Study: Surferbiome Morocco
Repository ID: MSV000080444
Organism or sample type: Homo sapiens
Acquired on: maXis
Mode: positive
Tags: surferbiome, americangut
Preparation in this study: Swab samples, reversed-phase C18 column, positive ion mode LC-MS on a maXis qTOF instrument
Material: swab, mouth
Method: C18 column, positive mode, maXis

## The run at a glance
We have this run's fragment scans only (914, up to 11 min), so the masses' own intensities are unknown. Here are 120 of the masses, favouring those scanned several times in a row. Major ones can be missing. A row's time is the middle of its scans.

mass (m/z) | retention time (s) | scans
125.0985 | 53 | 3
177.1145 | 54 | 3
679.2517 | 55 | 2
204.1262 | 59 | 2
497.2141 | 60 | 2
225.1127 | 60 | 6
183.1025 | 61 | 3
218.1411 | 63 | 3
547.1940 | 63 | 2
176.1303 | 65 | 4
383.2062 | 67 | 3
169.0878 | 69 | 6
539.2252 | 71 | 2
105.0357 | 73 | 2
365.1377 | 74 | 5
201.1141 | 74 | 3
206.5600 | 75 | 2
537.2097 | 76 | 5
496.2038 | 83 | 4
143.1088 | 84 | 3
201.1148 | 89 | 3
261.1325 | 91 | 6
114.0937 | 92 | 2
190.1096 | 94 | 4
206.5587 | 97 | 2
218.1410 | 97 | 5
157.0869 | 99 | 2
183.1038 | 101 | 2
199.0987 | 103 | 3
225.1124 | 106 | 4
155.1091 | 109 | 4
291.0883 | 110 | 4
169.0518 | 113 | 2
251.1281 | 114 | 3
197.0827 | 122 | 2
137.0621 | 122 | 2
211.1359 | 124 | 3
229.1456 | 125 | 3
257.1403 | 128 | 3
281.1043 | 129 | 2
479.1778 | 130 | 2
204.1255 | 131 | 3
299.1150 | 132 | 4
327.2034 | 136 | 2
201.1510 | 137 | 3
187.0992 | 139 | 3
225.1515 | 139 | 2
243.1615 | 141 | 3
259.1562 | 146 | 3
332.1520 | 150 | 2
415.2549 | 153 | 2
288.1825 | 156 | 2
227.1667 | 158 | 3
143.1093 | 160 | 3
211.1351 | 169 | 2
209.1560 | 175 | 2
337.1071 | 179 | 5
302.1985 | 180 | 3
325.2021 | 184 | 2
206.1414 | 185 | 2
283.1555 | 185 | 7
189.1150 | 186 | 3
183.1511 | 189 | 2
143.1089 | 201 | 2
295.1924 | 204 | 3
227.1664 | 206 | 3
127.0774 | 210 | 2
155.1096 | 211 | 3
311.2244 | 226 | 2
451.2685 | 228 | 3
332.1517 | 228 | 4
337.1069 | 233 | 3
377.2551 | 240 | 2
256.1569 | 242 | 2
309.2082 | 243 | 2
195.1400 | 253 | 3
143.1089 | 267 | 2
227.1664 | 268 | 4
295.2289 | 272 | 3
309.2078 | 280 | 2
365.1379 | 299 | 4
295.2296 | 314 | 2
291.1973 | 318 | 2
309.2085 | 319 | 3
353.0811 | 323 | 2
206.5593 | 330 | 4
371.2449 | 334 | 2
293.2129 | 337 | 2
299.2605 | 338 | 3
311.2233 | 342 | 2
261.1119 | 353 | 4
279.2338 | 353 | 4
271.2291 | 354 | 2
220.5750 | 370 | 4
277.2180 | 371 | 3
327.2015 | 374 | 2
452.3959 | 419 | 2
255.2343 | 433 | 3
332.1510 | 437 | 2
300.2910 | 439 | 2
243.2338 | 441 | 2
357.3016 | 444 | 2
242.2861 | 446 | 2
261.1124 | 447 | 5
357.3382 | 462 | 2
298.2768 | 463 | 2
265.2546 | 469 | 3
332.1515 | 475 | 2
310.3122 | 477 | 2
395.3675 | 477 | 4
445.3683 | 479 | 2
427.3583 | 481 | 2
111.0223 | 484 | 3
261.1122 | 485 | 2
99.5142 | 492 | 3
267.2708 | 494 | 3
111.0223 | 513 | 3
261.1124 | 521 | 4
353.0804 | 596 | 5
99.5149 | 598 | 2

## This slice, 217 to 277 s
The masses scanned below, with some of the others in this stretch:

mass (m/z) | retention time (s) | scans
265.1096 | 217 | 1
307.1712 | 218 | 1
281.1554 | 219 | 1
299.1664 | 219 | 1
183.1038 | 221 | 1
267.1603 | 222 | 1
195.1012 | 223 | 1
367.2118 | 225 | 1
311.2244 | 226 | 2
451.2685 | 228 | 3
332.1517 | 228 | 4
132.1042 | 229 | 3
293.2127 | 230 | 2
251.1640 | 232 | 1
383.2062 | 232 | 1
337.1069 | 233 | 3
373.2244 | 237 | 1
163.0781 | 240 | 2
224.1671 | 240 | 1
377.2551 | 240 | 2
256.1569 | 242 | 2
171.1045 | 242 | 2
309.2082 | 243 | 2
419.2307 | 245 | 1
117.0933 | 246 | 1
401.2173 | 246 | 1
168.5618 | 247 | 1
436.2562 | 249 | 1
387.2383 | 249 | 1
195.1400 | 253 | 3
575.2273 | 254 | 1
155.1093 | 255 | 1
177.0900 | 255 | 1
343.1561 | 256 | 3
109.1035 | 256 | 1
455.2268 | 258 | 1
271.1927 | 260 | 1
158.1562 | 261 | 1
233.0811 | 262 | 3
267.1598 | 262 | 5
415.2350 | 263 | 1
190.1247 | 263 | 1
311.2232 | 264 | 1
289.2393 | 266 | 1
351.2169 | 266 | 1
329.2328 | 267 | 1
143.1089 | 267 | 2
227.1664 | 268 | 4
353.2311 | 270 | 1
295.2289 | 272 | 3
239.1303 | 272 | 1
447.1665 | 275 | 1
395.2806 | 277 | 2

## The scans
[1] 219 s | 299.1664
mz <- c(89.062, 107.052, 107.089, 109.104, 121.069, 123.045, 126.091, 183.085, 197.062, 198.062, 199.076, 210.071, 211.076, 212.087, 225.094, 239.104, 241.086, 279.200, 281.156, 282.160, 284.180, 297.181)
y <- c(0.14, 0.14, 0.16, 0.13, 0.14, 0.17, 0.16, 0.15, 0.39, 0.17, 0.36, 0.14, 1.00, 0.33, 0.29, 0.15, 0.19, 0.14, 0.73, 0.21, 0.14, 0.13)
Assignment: Composition C19H23O3+; not identified further. Estimated probability 0.92.
Chance of each structure for C19H22O3 [M+H]+: Acerogenin B, Oc1ccc2cc1Oc1ccc(cc1)CCCCC(O)CC2 (9%); acerogenin A, Oc1ccc2cc1Oc1ccc(cc1)CCC(O)CCCC2 (6%); Deoxyneocryptotanshinone, CC(C)C1=C(O)c2ccc3c(c2C(=O)C1=O)CCCC3(C)C (6%); something else (79%)
Annotated peaks: 281.156 = C19H21O2+ (loss of H2O); 241.086 = C15H13O3+ (loss of C4H10); 225.094 = C15H13O2+ (loss of C4H10O); 211.076 = C14H11O2+ (loss of C5H12O); 199.076 = C13H11O2+; 197.062 = C13H9O2+; 123.045 = C7H7O2+; 109.104 = C8H13+

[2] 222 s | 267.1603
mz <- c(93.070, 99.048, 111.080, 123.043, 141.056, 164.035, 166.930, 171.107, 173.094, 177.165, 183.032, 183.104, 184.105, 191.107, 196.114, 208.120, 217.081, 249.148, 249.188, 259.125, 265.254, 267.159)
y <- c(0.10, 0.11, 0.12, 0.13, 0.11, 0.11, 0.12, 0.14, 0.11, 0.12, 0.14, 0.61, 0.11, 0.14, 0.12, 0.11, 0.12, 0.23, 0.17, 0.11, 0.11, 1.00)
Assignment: Ion formula probably C15H23O4+.

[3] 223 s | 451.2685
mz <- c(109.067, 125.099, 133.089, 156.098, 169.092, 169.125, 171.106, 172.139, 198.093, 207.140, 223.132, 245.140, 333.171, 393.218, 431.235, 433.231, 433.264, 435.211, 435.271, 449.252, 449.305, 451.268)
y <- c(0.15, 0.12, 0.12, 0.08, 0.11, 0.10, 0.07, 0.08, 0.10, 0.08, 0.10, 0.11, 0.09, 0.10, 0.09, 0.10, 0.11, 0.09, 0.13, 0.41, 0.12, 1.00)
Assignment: Ion formula probably C23H40NaO7+. The call may need more than this one scan.

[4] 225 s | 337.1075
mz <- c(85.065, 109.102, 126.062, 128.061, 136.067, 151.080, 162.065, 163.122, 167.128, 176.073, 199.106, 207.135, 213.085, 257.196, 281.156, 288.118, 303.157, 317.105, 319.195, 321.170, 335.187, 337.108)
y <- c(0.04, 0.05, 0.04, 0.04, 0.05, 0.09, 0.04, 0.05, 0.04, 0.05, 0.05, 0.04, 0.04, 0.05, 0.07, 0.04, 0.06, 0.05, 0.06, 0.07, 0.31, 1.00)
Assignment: Composition C18H18NaO5+; not identified further. Another ion of the same compound would help confirm this.

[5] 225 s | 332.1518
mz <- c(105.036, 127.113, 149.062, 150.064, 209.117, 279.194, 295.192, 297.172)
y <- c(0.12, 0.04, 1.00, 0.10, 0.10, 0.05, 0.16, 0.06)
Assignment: Ion formula probably C18H22NO5+. Estimated probability 0.57.
Annotated peaks: 209.117 = C12H17O3+; 149.062 = C9H9O2+; 127.113 = C8H15O+

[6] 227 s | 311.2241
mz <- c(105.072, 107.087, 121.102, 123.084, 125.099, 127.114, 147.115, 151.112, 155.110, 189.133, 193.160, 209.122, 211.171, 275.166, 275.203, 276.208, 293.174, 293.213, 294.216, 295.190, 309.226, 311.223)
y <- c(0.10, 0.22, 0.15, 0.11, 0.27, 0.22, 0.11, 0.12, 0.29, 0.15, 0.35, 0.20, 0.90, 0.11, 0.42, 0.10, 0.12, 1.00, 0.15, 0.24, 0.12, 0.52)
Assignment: Composition C18H31O4+; not identified further. Estimated probability 0.99.
Annotated peaks: 311.223 = C18H31O4+ precursor; 293.213 = C18H29O3+ (loss of H2O); 275.203 = C18H27O2+ (loss of 2 H2O); 211.171 = C13H23O2+; 193.160 = C13H21O+; 155.110 = C9H15O2+; 151.112 = C10H15O+; 127.114 = C8H15O+; 121.102 = C9H13+; 107.087 = C8H11+; 105.072 = C8H9+

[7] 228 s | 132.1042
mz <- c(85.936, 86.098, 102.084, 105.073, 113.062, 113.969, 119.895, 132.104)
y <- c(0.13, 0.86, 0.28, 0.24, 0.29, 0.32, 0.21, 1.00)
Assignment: Composition C6H14NO2+; not identified further. This scan alone may not settle the call.

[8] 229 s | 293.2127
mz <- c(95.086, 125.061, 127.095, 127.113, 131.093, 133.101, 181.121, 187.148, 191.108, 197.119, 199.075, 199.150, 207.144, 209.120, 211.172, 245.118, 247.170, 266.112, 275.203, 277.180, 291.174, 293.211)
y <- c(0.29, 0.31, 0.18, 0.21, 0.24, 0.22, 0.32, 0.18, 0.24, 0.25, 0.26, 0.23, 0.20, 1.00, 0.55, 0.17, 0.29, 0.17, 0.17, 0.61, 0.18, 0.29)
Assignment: Ion formula probably C18H29O3+. Estimated probability 0.81.
Annotated peaks: 293.211 = C18H29O3+ precursor; 277.180 = C17H25O3+ (loss of CH4); 275.203 = C18H27O2+ (loss of H2O); 247.170 = C16H23O2+ (loss of C2H6O); 211.172 = C13H23O2+ (loss of C5H6O); 209.120 = C12H17O3+ (loss of C6H12); 199.150 = C15H19+; 197.119 = C11H17O3+ (loss of C7H12); 191.108 = C12H15O2+; 133.101 = C10H13+; 127.113 = C8H15O+; 125.061 = C7H9O2+; 95.086 = C7H11+

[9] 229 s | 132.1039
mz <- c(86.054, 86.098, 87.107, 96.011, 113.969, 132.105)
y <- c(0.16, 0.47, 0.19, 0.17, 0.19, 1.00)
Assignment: Composition C6H14NO2+; not identified further. This scan alone may not settle the call.

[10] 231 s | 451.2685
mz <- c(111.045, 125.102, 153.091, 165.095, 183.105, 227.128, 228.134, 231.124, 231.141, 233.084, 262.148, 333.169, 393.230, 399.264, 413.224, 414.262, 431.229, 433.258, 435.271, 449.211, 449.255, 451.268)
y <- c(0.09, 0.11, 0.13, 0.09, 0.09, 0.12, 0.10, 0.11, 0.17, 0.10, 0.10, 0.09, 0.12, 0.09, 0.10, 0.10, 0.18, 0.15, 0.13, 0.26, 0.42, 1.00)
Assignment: Ion formula probably C23H40NaO7+. The call may need more than this one scan.

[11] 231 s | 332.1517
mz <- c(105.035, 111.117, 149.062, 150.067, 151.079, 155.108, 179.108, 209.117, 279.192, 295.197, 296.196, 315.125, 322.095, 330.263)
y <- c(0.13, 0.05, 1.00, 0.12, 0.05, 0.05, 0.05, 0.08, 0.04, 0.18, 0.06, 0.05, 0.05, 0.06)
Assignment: Ion formula probably C18H22NO5+. Estimated probability 0.81.
Annotated peaks: 315.125 = C18H19O5+ (loss of NH3); 209.117 = C12H17O3+; 179.108 = C11H15O2+; 155.108 = C9H15O2+; 149.062 = C9H9O2+; 111.117 = C8H15+; 105.035 = C7H5O+

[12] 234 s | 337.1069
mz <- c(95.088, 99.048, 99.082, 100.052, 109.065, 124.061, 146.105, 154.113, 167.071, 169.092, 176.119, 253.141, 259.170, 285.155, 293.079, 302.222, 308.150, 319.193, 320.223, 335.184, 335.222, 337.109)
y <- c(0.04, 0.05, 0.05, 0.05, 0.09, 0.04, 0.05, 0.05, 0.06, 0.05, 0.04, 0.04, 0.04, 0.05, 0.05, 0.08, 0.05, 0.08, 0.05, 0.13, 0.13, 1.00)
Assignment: Ion formula probably C18H18NaO5+. Another ion of the same compound would help confirm this.

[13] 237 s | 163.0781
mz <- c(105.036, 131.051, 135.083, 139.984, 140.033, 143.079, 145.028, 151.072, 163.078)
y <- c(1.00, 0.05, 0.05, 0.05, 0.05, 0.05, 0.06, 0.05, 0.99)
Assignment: Ion formula probably C10H11O2+. This scan alone may not settle the call. Estimated probability 0.67.
Chance of each structure: Allyl benzoate, C=CCOC(=O)c1ccccc1 as [M+H]+ (24%); Benzoylacetone, CC(=O)CC(=O)c1ccccc1 as [M+H]+ (7%); 3-hydroxypropyl benzoate, O=C(OCCCO)c1ccccc1 as [M+H-H2O]+ (4%); something else (65%)
Annotated peaks: 163.078 = C10H11O2+ precursor; 135.083 = C9H11O+ (loss of CO); 131.051 = C9H7O+ (loss of CH4O); 105.036 = C7H5O+ (loss of C3H6O)

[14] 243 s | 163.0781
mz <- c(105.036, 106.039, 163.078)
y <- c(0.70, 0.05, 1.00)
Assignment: Composition C10H11O2+; not identified further. Estimated probability 1.00.
Chance of each structure: Allyl benzoate, C=CCOC(=O)c1ccccc1 as [M+H]+ (21%); Benzoylacetone, CC(=O)CC(=O)c1ccccc1 as [M+H]+ (11%); 3-hydroxypropyl benzoate, O=C(OCCCO)c1ccccc1 as [M+H-H2O]+ (6%); something else (62%)
Annotated peaks: 163.078 = C10H11O2+ precursor; 105.036 = C7H5O+ (loss of C3H6O)

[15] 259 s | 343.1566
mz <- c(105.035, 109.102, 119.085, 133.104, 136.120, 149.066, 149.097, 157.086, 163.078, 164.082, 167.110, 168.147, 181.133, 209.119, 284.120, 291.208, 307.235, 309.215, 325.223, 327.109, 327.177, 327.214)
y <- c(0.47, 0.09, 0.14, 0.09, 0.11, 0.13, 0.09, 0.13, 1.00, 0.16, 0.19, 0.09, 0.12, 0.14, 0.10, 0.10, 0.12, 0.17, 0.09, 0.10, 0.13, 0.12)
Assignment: [M+H]+ of C20H22O5; probably Di(propylene glycol) dibenzoate, CC(COCC(C)OC(=O)c1ccccc1)OC(=O)c1ccccc1 or a near isomer. Estimated probability 0.74. Likely class: Benzene and substituted derivatives.
Chance of each structure for C20H22O5 [M+H]+: Di(propylene glycol) dibenzoate, CC(COCC(C)OC(=O)c1ccccc1)OC(=O)c1ccccc1 (43%); 2-(2-benzoyloxypropoxy)propyl benzoate, CC(COC(=O)c1ccccc1)OCC(C)OC(=O)c1ccccc1 (22%); something else (35%)
Annotated peaks: 209.119 = C12H17O3+; 163.078 = C10H11O2+; 157.086 = C8H13O3+; 149.097 = C10H13O+; 133.104 = C10H13+; 109.102 = C8H13+; 105.035 = C7H5O+

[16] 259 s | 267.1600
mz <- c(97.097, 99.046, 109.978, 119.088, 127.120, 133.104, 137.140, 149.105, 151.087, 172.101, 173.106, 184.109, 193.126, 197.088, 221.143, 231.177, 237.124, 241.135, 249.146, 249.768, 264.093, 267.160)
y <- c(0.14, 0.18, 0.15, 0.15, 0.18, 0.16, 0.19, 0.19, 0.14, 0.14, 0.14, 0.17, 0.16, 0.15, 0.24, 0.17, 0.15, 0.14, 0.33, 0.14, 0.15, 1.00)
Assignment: Ion formula probably C15H23O4+. This scan alone may not settle the call. Some main peaks are unassigned, so the spectrum may be mixed.

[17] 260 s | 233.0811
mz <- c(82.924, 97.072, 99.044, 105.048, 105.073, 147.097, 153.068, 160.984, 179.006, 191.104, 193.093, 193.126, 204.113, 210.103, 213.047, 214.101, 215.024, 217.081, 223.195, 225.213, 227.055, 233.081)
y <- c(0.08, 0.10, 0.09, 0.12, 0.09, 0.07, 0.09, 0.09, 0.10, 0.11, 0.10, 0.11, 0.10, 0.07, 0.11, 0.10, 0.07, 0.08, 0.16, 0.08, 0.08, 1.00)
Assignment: Unassigned.

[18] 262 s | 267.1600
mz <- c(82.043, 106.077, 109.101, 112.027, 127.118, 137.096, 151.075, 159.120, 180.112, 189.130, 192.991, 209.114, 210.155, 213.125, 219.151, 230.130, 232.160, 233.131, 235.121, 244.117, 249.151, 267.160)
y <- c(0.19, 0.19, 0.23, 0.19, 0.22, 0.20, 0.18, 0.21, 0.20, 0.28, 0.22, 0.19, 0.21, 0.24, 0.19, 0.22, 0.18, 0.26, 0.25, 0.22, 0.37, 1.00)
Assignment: Ion formula probably C15H23O4+. Some main peaks are unassigned, so the spectrum may be mixed.

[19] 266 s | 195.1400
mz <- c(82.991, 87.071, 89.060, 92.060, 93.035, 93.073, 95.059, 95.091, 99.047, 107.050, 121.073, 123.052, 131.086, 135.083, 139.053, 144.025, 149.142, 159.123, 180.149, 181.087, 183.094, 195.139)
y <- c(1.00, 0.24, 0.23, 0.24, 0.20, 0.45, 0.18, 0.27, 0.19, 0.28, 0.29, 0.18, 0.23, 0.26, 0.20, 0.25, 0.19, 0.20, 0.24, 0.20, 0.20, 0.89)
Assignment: Ion formula probably C12H19O2+. Some main peaks are unassigned, so the spectrum may be mixed.

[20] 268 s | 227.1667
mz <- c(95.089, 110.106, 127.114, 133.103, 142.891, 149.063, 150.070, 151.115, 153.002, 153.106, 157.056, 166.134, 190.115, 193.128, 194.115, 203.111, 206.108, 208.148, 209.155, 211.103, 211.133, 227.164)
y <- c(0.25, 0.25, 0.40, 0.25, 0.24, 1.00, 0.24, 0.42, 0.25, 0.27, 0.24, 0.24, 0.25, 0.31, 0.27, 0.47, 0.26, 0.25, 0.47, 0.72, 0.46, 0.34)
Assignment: Neutral losses: H2O to 209.155. Low-mass fragments fit 151.115 C10H15O+, 127.114 C8H15O+.

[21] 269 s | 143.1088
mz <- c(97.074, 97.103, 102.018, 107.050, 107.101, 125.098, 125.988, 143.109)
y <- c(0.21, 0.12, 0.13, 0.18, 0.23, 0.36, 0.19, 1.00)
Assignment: Ion formula probably C8H15O2+.

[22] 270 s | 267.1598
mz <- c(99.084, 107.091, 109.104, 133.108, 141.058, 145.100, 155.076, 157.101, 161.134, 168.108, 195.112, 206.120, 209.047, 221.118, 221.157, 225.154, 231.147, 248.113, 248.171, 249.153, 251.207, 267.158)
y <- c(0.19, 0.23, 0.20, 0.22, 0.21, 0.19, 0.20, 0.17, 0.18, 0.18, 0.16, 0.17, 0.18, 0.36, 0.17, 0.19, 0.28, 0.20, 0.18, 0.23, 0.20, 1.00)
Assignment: Composition C15H23O4+; not identified further. Some main peaks are unassigned, so the spectrum may be mixed.

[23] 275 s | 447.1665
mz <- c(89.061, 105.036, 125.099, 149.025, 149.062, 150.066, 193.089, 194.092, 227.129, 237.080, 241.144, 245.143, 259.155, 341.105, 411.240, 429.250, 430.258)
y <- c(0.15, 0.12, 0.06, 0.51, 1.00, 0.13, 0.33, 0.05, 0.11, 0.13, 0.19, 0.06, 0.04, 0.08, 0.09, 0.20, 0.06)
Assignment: C23H27O9+; most likely C23H26O9 as [M+H]+. No structure assigned. Estimated probability 0.91. Likely class: Benzene and substituted derivatives.
Chance of each structure for C23H26O9 [M+H]+: O=C(OCCOCCOC(=O)c1ccccc1C(=O)OCCOCCO)c1ccccc1 (in silico) (22%); something else (78%)
Annotated peaks: 341.105 = C19H17O6+; 245.143 = C12H21O5+; 241.144 = C13H21O4+; 237.080 = C12H13O5+; 227.129 = C12H19O4+; 193.089 = C11H13O3+; 149.062 = C9H9O2+; 149.025 = C8H5O3+; 125.099 = C8H13O+; 105.036 = C7H5O+; 89.061 = C4H9O2+

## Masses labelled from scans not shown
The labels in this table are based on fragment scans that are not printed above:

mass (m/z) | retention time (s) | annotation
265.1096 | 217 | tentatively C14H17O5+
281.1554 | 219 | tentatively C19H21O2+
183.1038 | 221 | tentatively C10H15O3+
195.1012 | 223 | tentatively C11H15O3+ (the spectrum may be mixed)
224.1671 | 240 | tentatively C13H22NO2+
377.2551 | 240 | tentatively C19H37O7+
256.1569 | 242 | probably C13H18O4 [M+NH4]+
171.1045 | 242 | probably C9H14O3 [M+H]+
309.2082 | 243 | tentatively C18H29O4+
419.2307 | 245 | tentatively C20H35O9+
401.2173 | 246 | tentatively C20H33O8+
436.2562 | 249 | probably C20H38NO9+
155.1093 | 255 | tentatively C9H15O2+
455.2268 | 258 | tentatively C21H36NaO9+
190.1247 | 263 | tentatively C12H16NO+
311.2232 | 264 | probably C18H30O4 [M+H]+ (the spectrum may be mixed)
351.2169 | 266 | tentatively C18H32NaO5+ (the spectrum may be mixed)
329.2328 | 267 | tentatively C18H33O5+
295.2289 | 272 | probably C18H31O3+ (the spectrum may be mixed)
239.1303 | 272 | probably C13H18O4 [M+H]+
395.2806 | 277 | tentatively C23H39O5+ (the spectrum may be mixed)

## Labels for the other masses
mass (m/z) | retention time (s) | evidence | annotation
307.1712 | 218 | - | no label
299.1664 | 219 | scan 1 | C19H23O3+
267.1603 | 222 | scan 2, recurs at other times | tentatively C15H23O4+ (perhaps background, or a peak's tail)
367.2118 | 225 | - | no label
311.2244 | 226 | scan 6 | C18H31O4+
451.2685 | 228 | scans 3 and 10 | tentatively C23H40NaO7+
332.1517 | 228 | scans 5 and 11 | tentatively C18H22NO5+
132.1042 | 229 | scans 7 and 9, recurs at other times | probably C6H14NO2+ (perhaps background, or a peak's tail)
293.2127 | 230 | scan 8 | tentatively C18H29O3+
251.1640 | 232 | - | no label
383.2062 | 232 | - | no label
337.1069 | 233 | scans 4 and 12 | probably C18H18NaO5+
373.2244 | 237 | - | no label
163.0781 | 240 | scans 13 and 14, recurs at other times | tentatively C10H11O2+ (perhaps background, or a peak's tail)
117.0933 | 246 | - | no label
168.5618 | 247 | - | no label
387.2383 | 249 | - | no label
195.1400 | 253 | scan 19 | tentatively C12H19O2+ (the spectrum may be mixed)
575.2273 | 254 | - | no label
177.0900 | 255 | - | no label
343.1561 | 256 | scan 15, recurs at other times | likely Di(propylene glycol) dibenzoate or an isomer, C20H22O5 [M+H]+, usually a lab contaminant (perhaps background, or a peak's tail)
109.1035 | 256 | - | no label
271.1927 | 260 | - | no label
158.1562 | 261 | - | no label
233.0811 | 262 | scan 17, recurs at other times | no label (perhaps background, or a peak's tail)
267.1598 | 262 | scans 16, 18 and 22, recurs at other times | tentatively C15H23O4+ (the spectrum may be mixed) (perhaps background, or a peak's tail)
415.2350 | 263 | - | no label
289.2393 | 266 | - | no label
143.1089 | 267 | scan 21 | tentatively C8H15O2+
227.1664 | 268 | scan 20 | no label
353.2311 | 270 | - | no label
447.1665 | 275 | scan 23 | probably C23H26O9 [M+H]+